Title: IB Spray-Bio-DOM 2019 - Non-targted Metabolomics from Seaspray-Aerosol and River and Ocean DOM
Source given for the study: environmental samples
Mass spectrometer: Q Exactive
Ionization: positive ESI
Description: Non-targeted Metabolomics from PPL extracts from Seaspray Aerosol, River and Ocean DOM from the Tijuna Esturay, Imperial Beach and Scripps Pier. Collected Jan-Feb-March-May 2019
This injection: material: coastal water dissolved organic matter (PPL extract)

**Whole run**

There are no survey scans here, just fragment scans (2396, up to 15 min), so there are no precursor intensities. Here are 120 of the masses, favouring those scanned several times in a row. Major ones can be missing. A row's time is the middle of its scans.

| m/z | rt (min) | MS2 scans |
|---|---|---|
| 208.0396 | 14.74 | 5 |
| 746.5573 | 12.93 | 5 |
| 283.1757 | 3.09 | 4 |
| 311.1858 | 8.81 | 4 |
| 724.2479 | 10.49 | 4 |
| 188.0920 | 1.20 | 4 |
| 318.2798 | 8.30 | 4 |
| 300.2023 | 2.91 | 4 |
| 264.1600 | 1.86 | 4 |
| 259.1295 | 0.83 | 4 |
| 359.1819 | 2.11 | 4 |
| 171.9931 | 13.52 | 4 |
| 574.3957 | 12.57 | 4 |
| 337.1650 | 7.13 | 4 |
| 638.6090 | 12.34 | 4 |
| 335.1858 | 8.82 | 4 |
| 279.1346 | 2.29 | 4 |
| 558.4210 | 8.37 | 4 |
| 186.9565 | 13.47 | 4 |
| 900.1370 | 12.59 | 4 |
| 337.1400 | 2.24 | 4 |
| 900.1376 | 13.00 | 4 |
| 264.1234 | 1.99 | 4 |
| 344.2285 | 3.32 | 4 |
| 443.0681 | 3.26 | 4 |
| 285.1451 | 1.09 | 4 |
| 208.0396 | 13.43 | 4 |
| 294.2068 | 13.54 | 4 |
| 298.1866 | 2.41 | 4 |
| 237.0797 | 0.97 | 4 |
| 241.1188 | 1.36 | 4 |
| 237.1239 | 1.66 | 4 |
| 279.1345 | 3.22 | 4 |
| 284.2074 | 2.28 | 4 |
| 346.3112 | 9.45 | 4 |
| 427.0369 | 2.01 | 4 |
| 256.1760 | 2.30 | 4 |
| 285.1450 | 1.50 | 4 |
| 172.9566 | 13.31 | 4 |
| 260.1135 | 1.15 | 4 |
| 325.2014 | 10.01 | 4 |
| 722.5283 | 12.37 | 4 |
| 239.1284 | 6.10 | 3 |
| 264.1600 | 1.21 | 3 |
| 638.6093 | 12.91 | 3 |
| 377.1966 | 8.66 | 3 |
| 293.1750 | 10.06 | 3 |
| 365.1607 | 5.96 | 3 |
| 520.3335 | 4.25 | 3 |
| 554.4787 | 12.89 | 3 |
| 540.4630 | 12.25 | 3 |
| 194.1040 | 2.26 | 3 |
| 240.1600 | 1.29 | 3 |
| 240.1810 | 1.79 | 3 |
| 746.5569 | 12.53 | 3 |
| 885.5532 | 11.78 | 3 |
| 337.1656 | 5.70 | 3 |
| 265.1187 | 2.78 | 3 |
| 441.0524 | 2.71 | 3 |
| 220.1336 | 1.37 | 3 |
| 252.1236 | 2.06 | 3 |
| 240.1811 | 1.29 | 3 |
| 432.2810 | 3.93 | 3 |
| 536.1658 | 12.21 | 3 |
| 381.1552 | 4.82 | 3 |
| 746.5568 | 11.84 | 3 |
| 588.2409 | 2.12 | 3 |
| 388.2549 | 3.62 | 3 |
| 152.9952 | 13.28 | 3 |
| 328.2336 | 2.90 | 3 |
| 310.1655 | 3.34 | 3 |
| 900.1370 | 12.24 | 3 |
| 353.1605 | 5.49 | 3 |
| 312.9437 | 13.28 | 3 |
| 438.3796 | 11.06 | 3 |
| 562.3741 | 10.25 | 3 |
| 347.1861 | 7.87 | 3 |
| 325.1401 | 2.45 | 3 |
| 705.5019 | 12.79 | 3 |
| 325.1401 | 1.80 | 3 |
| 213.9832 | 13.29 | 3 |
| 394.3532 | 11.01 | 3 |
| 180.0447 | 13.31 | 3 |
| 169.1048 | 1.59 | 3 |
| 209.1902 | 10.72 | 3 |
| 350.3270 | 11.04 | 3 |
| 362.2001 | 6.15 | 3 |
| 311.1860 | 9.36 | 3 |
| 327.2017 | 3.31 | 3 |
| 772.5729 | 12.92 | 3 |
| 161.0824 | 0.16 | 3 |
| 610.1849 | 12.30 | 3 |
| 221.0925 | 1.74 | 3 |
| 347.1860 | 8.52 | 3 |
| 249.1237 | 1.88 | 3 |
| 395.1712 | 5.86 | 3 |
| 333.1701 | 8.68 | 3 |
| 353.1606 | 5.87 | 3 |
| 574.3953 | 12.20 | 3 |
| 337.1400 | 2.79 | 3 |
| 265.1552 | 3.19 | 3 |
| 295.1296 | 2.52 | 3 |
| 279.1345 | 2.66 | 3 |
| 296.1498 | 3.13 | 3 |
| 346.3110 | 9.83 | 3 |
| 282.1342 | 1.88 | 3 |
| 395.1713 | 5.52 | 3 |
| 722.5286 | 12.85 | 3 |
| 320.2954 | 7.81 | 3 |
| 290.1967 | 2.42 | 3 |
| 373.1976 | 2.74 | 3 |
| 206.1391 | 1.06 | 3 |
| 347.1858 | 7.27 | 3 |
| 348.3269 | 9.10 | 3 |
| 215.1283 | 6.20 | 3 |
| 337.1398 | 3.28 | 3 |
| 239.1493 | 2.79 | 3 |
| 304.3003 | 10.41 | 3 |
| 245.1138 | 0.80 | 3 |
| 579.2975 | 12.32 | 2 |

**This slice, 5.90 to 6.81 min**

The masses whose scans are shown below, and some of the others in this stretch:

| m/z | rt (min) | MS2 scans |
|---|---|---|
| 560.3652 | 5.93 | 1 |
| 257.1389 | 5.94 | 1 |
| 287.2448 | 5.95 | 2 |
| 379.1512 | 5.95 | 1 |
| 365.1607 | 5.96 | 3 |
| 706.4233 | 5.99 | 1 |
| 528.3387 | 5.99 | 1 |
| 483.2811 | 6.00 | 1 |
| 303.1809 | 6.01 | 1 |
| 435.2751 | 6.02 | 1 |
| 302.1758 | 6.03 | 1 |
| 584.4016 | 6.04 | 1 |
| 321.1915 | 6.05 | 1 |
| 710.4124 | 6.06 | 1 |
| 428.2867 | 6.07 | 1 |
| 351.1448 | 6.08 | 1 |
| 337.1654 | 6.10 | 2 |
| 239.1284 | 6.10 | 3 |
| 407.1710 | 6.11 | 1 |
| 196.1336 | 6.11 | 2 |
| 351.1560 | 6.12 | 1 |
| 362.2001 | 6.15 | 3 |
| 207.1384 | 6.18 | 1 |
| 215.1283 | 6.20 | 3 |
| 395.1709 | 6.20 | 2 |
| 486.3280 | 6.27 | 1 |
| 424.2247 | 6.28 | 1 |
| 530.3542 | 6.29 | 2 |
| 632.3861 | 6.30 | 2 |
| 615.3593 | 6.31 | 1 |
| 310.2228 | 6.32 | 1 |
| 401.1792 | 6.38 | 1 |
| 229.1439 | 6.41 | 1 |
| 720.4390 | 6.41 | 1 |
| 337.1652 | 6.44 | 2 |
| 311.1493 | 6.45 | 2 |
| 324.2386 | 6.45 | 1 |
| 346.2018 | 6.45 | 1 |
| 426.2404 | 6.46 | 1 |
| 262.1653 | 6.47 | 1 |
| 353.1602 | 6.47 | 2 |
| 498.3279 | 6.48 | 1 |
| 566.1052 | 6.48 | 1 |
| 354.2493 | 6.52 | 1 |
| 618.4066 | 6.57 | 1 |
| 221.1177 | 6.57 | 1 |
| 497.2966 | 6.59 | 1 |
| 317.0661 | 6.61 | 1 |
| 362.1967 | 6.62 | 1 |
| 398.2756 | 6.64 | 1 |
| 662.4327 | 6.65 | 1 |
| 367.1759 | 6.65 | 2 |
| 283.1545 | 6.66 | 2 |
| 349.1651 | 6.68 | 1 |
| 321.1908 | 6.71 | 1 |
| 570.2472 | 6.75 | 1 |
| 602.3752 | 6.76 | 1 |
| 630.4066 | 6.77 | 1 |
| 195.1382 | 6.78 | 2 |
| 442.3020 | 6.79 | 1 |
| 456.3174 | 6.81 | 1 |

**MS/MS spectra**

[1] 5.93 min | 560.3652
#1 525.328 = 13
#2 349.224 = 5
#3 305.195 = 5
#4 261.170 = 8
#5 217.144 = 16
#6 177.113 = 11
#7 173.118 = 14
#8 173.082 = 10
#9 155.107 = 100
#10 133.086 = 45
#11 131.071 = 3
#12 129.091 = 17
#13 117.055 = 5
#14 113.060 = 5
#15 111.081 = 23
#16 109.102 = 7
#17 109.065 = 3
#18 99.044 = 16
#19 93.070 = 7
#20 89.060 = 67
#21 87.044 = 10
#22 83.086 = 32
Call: Ion C25H54NO12+, likely [M+NH4]+ of C25H50O12; structure open.
Peaks:
525.328 C25H49O11+ loss of H2O + NH3
261.170 C13H25O5+
217.144 C11H21O4+
177.113 C8H17O4+
173.118 C9H17O3+
173.082 C8H13O4+
155.107 C9H15O2+
133.086 C6H13O3+
129.091 C7H13O2+
117.055 C5H9O3+
113.060 C6H9O2+
111.081 C7H11O+
109.102 C8H13+
99.044 C5H7O2+
93.070 C7H9+
89.060 C4H9O2+
87.044 C4H7O2+
83.086 C6H11+

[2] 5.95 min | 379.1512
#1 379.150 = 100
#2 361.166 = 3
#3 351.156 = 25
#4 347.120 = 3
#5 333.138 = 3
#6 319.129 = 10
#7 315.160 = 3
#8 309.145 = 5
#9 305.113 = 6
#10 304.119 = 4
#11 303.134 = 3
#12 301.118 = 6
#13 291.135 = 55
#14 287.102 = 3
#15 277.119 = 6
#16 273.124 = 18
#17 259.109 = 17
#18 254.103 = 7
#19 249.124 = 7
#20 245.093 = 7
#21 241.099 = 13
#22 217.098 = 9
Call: Tentative composition C18H23N2O7+.
Peaks:
379.150 C18H23N2O7+ precursor
351.156 C17H23N2O6+ loss of CO
319.129 C16H19N2O5+ loss of C2H4O2
309.145 C15H21N2O5+ loss of C3H2O2
305.113 C15H17N2O5+ loss of C3H6O2
304.119 C16H18NO5+ loss of C2H5NO2
303.134 C16H19N2O4+ loss of C2H4O3
291.135 C15H19N2O4+ loss of C3H4O3
287.102 C15H15N2O4+ loss of C3H8O3
277.119 C14H17N2O4+
273.124 C15H17N2O3+
259.109 C14H15N2O3+
254.103 C12H16NO5+
249.124 C13H17N2O3+
245.093 C13H13N2O3+
241.099 C14H13N2O2+
217.098 C12H13N2O2+

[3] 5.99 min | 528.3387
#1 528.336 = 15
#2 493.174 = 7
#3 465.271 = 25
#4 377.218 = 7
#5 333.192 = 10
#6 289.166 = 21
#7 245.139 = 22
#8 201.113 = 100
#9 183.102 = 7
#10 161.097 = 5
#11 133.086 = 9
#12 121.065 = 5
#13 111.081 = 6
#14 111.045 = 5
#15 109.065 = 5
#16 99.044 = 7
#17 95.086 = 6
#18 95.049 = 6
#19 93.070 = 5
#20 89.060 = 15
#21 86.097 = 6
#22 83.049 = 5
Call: Ion C24H50NO11+, likely [M+NH4]+ of C24H46O11; structure open.
Peaks:
528.336 C24H50NO11+ precursor
465.271 C22H41O10+
289.166 C14H25O6+
245.139 C12H21O5+
201.113 C10H17O4+
183.102 C10H15O3+
161.097 C11H13O+
133.086 C6H13O3+
121.065 C8H9O+
111.081 C7H11O+
111.045 C6H7O2+
109.065 C7H9O+
99.044 C5H7O2+
95.086 C7H11+
95.049 C6H7O+
93.070 C7H9+
89.060 C4H9O2+
83.049 C5H7O+

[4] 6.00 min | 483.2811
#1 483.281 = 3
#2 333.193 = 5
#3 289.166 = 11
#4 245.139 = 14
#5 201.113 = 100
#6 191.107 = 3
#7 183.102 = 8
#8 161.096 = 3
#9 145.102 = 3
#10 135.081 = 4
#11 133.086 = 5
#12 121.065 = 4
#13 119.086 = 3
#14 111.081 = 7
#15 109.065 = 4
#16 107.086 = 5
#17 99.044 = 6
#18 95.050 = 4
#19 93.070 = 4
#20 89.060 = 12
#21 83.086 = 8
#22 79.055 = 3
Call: Ion C22H43O11+, likely [M+H]+ of C22H42O11; structure open.
Peaks:
483.281 C22H43O11+ precursor
289.166 C14H25O6+
245.139 C12H21O5+
201.113 C10H17O4+
183.102 C10H15O3+
133.086 C6H13O3+
121.065 C8H9O+
111.081 C7H11O+
109.065 C7H9O+
107.086 C8H11+
99.044 C5H7O2+
93.070 C7H9+
89.060 C4H9O2+
83.086 C6H11+

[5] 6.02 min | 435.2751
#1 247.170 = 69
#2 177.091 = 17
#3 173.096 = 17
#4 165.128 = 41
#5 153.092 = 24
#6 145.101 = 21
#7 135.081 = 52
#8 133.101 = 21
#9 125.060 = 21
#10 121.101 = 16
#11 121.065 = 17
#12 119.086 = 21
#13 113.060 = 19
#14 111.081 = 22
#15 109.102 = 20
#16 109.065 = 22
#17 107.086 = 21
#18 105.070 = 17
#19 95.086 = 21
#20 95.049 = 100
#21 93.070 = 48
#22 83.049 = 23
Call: Composition C25H39O6+; not identified further.
Peaks:
247.170 C16H23O2+
177.091 C11H13O2+
173.096 C12H13O+
165.128 C11H17O+
153.092 C9H13O2+
145.101 C11H13+
135.081 C9H11O+
133.101 C10H13+
125.060 C7H9O2+
121.101 C9H13+
121.065 C8H9O+
119.086 C9H11+
113.060 C6H9O2+
111.081 C7H11O+
109.102 C8H13+
109.065 C7H9O+
107.086 C8H11+
105.070 C8H9+
95.086 C7H11+
95.049 C6H7O+
93.070 C7H9+
83.049 C5H7O+

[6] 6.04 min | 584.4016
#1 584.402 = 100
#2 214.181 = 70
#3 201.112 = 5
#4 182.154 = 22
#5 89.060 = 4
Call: Candidate ion formulas, none certain: C28H58NO11+ 0.65. Assuming C28H58NO11+: fragment formulas: 214.181 C12H24NO2+, 201.112 C10H17O4+, 182.154 C11H20NO+, 89.060 C4H9O2+.

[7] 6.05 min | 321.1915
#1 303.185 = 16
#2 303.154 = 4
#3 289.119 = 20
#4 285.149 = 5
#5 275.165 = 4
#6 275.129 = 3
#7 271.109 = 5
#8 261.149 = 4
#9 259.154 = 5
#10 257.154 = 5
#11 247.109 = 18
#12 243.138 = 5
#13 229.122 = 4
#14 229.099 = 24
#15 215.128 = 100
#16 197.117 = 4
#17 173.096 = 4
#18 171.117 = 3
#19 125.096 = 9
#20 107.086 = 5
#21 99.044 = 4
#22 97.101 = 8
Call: Tentative composition C15H29O7+.
Peaks:
259.154 C13H23O5+ loss of C2H6O2
215.128 C11H19O4+
173.096 C12H13O+
125.096 C8H13O+
107.086 C8H11+
99.044 C5H7O2+
97.101 C7H13+

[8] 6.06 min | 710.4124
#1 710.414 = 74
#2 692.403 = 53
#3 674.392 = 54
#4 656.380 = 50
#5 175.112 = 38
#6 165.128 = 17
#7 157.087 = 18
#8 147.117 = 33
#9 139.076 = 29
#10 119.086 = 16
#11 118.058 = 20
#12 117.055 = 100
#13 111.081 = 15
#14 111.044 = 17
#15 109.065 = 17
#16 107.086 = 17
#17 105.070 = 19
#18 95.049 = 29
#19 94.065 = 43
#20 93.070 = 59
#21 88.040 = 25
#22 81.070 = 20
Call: Composition C37H60NO12+; not identified further.
Peaks:
710.414 C37H60NO12+ precursor
692.403 C37H58NO11+ loss of H2O
674.392 C37H56NO10+ loss of 2 H2O
656.380 C37H54NO9+ loss of 3 H2O
175.112 C12H15O+
165.128 C11H17O+
157.087 C8H13O3+
147.117 C11H15+
139.076 C8H11O2+
119.086 C9H11+
117.055 C5H9O3+
111.081 C7H11O+
111.044 C6H7O2+
109.065 C7H9O+
107.086 C8H11+
105.070 C8H9+
95.049 C6H7O+
94.065 C6H8N+
93.070 C7H9+
88.040 C3H6NO2+
81.070 C6H9+

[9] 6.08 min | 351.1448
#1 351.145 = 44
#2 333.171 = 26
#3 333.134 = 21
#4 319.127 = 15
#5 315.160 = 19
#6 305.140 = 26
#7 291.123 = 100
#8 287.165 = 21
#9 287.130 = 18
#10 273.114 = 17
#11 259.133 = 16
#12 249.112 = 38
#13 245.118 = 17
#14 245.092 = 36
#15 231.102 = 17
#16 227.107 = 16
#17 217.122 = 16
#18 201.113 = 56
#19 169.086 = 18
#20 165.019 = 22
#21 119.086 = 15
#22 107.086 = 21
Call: Tentative composition C18H23O7+.
Peaks:
351.145 C18H23O7+ precursor
333.134 C18H21O6+ loss of H2O
305.140 C17H21O5+ loss of CH2O2
291.123 C16H19O5+ loss of C2H4O2
259.133 C16H19O3+ loss of C2H4O4
249.112 C14H17O4+
245.118 C15H17O3+
231.102 C14H15O3+
227.107 C15H15O2+
217.122 C14H17O2+
201.113 C10H17O4+
169.086 C9H13O3+
165.019 C8H5O4+
119.086 C9H11+
107.086 C8H11+

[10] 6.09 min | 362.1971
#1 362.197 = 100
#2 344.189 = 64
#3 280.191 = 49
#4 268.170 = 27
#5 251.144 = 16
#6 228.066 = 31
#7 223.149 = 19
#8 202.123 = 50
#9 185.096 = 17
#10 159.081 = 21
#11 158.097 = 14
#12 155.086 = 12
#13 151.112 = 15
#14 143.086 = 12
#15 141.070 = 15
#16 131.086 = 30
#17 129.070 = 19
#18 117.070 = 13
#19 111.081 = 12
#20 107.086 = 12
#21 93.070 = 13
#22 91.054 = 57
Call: Composition C20H28NO5+; not identified further.
Peaks:
362.197 C20H28NO5+ precursor
280.191 C16H26NO3+ loss of C4H2O2
268.170 C18H22NO+ loss of C2H6O4
251.144 C18H19O+
223.149 C17H19+
202.123 C13H16NO+
185.096 C13H13O+
159.081 C11H11O+
158.097 C11H12N+
155.086 C12H11+
151.112 C10H15O+
143.086 C11H11+
141.070 C11H9+
131.086 C10H11+
129.070 C10H9+
117.070 C9H9+
111.081 C7H11O+
107.086 C8H11+
93.070 C7H9+
91.054 C7H7+

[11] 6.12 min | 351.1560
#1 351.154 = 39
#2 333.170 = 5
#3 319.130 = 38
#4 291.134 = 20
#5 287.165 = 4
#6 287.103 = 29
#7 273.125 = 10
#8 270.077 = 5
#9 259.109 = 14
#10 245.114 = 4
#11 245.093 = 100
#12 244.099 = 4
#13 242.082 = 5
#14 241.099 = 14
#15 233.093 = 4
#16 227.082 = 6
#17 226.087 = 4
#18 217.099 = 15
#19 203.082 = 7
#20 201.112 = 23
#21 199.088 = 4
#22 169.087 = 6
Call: Composition C17H23N2O6+; not identified further.
Peaks:
351.154 C17H23N2O6+ precursor
319.130 C16H19N2O5+ loss of CH4O
291.134 C15H19N2O4+ loss of C2H4O2
287.103 C15H15N2O4+
273.125 C15H17N2O3+ loss of C2H6O3
270.077 C15H12NO4+
245.114 C10H17N2O5+
245.093 C13H13N2O3+
242.082 C14H12NO3+
203.082 C11H11N2O2+
201.112 C10H17O4+
169.087 C9H13O3+

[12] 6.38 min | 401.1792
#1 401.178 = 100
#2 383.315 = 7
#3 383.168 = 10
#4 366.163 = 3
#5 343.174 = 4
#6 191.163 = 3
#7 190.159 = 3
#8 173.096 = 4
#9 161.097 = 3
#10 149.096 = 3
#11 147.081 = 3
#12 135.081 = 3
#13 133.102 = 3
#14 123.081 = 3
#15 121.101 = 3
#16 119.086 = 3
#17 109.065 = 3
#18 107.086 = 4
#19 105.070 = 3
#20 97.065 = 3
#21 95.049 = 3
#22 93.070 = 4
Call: Tentative composition C17H30NaO9+. Another ion of the same compound would help confirm this.
Peaks:
401.178 C17H30NaO9+ precursor
383.168 C17H28NaO8+ loss of H2O
343.174 C15H28NaO7+ loss of C2H2O2
173.096 C12H13O+
161.097 C11H13O+
149.096 C10H13O+
147.081 C10H11O+
135.081 C9H11O+
133.102 C10H13+
123.081 C8H11O+
121.101 C9H13+
119.086 C9H11+
109.065 C7H9O+
107.086 C8H11+
105.070 C8H9+
97.065 C6H9O+
95.049 C6H7O+
93.070 C7H9+

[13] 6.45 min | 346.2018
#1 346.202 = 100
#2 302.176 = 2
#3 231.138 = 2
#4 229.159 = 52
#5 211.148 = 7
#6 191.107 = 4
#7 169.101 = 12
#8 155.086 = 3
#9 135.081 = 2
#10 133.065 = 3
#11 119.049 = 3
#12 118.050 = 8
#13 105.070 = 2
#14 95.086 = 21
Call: Composition C20H28NO4+; not identified further.
Peaks:
346.202 C20H28NO4+ precursor
302.176 C18H24NO3+ loss of C2H4O
229.159 C16H21O+
211.148 C16H19+
191.107 C12H15O2+
169.101 C13H13+
155.086 C12H11+
135.081 C9H11O+
133.065 C9H9O+
119.049 C8H7O+
118.050 C4H8NO3+
105.070 C8H9+
95.086 C7H11+

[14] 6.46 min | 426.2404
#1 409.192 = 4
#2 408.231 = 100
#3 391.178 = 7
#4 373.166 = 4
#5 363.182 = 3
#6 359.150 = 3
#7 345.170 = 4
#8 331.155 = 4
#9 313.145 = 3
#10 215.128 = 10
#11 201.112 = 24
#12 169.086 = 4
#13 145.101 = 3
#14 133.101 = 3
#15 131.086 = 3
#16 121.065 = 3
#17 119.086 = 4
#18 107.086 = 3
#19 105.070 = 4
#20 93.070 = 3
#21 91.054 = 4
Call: Formula only (level 4): C22H36NO5P, [M+H]+.
Peaks:
408.231 C22H35NO4P+ loss of H2O
119.086 C9H11+

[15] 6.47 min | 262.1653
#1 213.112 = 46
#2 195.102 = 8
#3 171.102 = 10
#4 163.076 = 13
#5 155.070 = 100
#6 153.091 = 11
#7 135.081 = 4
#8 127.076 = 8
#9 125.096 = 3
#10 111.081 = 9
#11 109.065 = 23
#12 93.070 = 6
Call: Ion C12H24NO5+, likely [M+NH4]+ of C12H20O5; structure open. Some main peaks are unassigned, so the spectrum may be mixed.

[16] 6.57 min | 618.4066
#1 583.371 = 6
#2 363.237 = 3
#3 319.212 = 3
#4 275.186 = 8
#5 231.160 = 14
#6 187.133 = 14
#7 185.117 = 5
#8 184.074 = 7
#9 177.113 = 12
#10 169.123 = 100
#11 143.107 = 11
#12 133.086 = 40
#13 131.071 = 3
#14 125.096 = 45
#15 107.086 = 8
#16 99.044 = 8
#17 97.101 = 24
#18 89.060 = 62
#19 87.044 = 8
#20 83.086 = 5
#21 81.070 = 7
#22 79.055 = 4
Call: Ion C28H60NO13+, likely [M+NH4]+ of C28H56O13; structure open.
Peaks:
583.371 C28H55O12+ loss of H2O + NH3
275.186 C14H27O5+
231.160 C12H23O4+
187.133 C10H19O3+
185.117 C10H17O3+
177.113 C8H17O4+
169.123 C10H17O2+
143.107 C8H15O2+
133.086 C6H13O3+
125.096 C8H13O+
107.086 C8H11+
99.044 C5H7O2+
97.101 C7H13+
89.060 C4H9O2+
87.044 C4H7O2+
83.086 C6H11+
81.070 C6H9+
79.055 C6H7+

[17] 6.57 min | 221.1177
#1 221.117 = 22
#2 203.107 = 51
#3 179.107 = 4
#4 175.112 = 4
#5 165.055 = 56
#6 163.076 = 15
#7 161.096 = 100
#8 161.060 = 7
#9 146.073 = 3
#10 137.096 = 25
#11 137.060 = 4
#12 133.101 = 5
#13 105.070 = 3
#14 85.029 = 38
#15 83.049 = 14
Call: Composition C13H17O3+; not identified further.
Peaks:
221.117 C13H17O3+ precursor
203.107 C13H15O2+ loss of H2O
179.107 C11H15O2+ loss of C2H2O
165.055 C9H9O3+ loss of C4H8
163.076 C10H11O2+ loss of C3H6O
161.096 C11H13O+ loss of C2H4O2
161.060 C10H9O2+ loss of C3H8O
137.096 C9H13O+ loss of C4H4O2
137.060 C8H9O2+ loss of C5H8O
133.101 C10H13+ loss of C3H4O3
85.029 C4H5O2+
83.049 C5H7O+

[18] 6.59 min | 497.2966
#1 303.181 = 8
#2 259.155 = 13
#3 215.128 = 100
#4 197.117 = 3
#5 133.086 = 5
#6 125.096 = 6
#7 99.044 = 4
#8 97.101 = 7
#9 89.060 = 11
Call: Ion C23H45O11+, likely [M+H]+ of C23H44O11; structure open.
Peaks:
303.181 C15H27O6+
259.155 C13H23O5+
215.128 C11H19O4+
133.086 C6H13O3+
125.096 C8H13O+
97.101 C7H13+
89.060 C4H9O2+
Structure candidates for C23H44O11 [M+H]+, most likely first:
0.08 O=C(CCCCCCCC(=O)OCCOCCOCCOCCO)OCCOCCOCCO (in silico)
0.05 O=C(O)CCCCCCCC(=O)OCCOCCOCCOCCOCCOCCOCCO (in silico)
0.87 something else

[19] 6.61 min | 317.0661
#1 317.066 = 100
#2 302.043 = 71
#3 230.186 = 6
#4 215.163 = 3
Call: Composition C16H13O7+; not identified further. Likely class: Flavonoids.
Peaks:
317.066 C16H13O7+ precursor
302.043 C15H10O7+•

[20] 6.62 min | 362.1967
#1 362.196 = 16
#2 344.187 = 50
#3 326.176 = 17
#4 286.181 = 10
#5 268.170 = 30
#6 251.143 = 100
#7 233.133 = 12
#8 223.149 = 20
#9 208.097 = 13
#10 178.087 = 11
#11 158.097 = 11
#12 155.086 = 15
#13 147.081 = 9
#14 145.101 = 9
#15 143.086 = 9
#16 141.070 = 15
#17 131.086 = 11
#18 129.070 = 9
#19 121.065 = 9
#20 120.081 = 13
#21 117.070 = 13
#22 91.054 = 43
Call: Composition C20H28NO5+; not identified further.
Peaks:
362.196 C20H28NO5+ precursor
344.187 C20H26NO4+ loss of H2O
326.176 C20H24NO3+ loss of 2 H2O
286.181 C18H24NO2+ loss of C2H4O3
268.170 C18H22NO+ loss of C2H6O4
251.143 C18H19O+
233.133 C18H17+
223.149 C17H19+
208.097 C11H14NO3+
178.087 C10H12NO2+
158.097 C11H12N+
155.086 C12H11+
147.081 C10H11O+
145.101 C11H13+
143.086 C11H11+
141.070 C11H9+
131.086 C10H11+
129.070 C10H9+
121.065 C8H9O+
120.081 C8H10N+
117.070 C9H9+
91.054 C7H7+

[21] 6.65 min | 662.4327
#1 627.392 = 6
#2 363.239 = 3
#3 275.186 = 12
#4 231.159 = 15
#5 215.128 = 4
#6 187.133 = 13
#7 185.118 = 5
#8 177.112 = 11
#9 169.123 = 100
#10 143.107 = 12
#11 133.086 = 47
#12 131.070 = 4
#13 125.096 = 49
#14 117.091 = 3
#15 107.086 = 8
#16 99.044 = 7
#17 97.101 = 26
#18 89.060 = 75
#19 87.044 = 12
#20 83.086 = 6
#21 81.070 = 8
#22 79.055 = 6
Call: Ion C30H64NO14+, likely [M+NH4]+ of C30H60O14; structure open.
Peaks:
275.186 C14H27O5+
231.159 C12H23O4+
187.133 C10H19O3+
185.118 C10H17O3+
177.112 C8H17O4+
169.123 C10H17O2+
143.107 C8H15O2+
133.086 C6H13O3+
125.096 C8H13O+
107.086 C8H11+
99.044 C5H7O2+
97.101 C7H13+
89.060 C4H9O2+
87.044 C4H7O2+
83.086 C6H11+
81.070 C6H9+
79.055 C6H7+

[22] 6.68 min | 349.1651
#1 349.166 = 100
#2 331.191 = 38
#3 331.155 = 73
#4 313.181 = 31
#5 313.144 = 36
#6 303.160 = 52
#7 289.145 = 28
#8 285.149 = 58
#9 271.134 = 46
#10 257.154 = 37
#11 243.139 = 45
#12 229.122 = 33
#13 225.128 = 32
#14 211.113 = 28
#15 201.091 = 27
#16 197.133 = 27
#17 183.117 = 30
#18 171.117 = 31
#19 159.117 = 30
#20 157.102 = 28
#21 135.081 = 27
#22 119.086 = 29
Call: Composition C19H25O6+; not identified further.
Peaks:
349.166 C19H25O6+ precursor
331.155 C19H23O5+ loss of H2O
313.144 C19H21O4+ loss of 2 H2O
303.160 C18H23O4+ loss of CH2O2
289.145 C17H21O4+ loss of C2H4O2
285.149 C18H21O3+ loss of CH2O2 + H2O
271.134 C17H19O3+ loss of C2H6O3
257.154 C17H21O2+ loss of C2H4O4
243.139 C16H19O2+
229.122 C15H17O2+
225.128 C16H17O+
211.113 C15H15O+
201.091 C13H13O2+
197.133 C15H17+
183.117 C14H15+
171.117 C13H15+
159.117 C12H15+
157.102 C12H13+
135.081 C9H11O+
119.086 C9H11+

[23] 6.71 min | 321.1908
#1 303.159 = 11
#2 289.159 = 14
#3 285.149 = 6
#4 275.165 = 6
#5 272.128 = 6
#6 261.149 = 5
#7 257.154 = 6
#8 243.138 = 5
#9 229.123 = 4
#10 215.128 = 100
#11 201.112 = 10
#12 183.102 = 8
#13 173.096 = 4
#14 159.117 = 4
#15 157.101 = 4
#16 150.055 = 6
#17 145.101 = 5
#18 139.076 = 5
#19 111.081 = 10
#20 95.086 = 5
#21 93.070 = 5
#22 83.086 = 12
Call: Ion C15H29O7+, likely [M+H]+ of C15H28O7; structure open.
Peaks:
215.128 C11H19O4+
201.112 C10H17O4+
173.096 C12H13O+
159.117 C12H15+
157.101 C12H13+
145.101 C11H13+
139.076 C8H11O2+
111.081 C7H11O+
95.086 C7H11+
93.070 C7H9+
83.086 C6H11+

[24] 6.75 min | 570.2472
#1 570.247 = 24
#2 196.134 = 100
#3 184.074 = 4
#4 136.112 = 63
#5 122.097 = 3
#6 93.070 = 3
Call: Candidate ion formulas, none certain: C27H41NO10P+ 0.24. By mass alone: 136.112 C9H14N+.

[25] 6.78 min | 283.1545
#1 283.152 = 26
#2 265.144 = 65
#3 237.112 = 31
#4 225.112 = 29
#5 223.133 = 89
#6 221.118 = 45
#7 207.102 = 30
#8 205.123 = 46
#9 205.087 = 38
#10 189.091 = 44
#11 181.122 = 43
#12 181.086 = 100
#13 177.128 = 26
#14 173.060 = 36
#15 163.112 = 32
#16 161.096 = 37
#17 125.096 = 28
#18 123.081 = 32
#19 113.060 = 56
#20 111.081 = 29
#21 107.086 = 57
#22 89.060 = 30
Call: Ion C15H23O5+, likely [M+H]+ of C15H22O5; structure open.
Peaks:
283.152 C15H23O5+ precursor
265.144 C15H21O4+ loss of H2O
237.112 C13H17O4+ loss of C2H6O
225.112 C12H17O4+ loss of C3H6O
223.133 C13H19O3+ loss of C2H4O2
221.118 C13H17O3+ loss of C2H6O2
207.102 C12H15O3+ loss of C3H8O2
205.123 C13H17O2+ loss of C2H6O3
205.087 C12H13O3+
189.091 C12H13O2+
181.122 C11H17O2+
181.086 C10H13O3+
177.128 C12H17O+
163.112 C11H15O+
161.096 C11H13O+
125.096 C8H13O+
123.081 C8H11O+
113.060 C6H9O2+
111.081 C7H11O+
107.086 C8H11+
89.060 C4H9O2+

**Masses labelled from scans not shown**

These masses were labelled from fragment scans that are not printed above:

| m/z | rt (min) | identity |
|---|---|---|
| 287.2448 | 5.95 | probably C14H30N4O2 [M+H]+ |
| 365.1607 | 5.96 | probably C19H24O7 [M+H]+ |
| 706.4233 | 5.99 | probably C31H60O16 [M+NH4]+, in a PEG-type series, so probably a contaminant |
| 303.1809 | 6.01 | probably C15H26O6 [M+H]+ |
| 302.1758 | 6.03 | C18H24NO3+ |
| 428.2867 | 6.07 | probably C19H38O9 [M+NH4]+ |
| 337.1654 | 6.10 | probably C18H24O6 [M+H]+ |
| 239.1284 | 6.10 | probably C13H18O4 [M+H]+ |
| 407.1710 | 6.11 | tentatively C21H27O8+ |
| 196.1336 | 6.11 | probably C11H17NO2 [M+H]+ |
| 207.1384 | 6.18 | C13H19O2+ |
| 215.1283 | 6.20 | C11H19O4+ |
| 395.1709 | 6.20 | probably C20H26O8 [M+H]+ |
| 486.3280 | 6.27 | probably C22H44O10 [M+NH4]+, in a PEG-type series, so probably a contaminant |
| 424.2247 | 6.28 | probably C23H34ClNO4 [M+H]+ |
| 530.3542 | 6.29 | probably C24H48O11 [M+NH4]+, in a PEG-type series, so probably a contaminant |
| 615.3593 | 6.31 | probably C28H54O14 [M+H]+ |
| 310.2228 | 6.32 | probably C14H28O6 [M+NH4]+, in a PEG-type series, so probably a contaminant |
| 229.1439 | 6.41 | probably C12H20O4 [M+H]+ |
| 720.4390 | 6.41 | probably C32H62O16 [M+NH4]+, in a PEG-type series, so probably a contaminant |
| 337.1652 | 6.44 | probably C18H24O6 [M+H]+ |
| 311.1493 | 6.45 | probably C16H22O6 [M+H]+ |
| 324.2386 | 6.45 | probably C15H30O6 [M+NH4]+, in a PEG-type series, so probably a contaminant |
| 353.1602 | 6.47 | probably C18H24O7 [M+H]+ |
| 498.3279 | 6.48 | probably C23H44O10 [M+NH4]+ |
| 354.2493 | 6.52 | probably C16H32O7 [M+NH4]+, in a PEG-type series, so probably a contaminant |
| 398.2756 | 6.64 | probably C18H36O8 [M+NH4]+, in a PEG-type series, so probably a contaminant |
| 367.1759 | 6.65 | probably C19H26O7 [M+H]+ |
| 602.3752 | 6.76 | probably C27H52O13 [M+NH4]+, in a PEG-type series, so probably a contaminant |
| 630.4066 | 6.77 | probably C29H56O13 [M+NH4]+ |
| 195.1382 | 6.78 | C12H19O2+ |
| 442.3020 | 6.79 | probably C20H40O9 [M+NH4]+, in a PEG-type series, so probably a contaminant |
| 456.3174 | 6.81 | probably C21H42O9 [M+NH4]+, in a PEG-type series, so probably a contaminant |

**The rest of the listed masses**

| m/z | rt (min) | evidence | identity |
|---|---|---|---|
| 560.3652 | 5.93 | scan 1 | probably C25H50O12 [M+NH4]+ |
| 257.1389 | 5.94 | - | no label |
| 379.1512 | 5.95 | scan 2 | tentatively C18H23N2O7+ |
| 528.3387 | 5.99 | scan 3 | probably C24H46O11 [M+NH4]+ |
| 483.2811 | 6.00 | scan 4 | probably C22H42O11 [M+H]+ |
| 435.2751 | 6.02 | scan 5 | C25H39O6+ |
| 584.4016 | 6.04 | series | likely an ethoxylated polymer, one of a series 44.026 Da apart in neutral mass |
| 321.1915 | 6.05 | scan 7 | tentatively C15H29O7+ |
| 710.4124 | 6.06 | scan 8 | C37H60NO12+ |
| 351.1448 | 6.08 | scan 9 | tentatively C18H23O7+ |
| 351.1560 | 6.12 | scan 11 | C17H23N2O6+ |
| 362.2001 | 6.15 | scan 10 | C20H28NO5+ |
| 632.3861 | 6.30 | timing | probably [M+NH4]+ of the molecule that gives 615.3593 (C28H54O14) |
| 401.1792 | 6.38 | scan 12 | tentatively C17H30NaO9+ |
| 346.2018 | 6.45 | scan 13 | C20H28NO4+ |
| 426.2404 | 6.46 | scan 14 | probably C22H36NO5P [M+H]+ |
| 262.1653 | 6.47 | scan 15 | probably C12H20O5 [M+NH4]+ (the spectrum may be mixed) |
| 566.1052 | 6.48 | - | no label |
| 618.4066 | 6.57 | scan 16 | probably C28H56O13 [M+NH4]+, in a PEG-type series, so probably a contaminant |
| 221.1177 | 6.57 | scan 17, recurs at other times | C13H17O3+ (perhaps background, or a peak's tail) |
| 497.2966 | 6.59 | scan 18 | probably C23H44O11 [M+H]+, in a PEG-type series, so probably a contaminant |
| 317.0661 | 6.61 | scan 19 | C16H13O7+ |
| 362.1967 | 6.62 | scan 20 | C20H28NO5+ |
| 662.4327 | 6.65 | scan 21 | probably C30H60O14 [M+NH4]+, in a PEG-type series, so probably a contaminant |
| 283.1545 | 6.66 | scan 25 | probably C15H22O5 [M+H]+ |
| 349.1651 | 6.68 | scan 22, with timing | probably [M+H-H2O]+ of the molecule that gives 367.1759 (C19H26O7) |
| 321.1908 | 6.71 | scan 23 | probably C15H28O7 [M+H]+ |
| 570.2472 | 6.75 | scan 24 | no label |

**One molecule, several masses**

- At 6.31 min, 2 masses probably come from one molecule, C28H54O14: 615.3593 [M+H]+ and 632.3861 [M+NH4]+.
- At 6.65 min, 2 masses probably come from one molecule, C19H26O7: 367.1759 [M+H]+ and 349.1651 [M+H-H2O]+.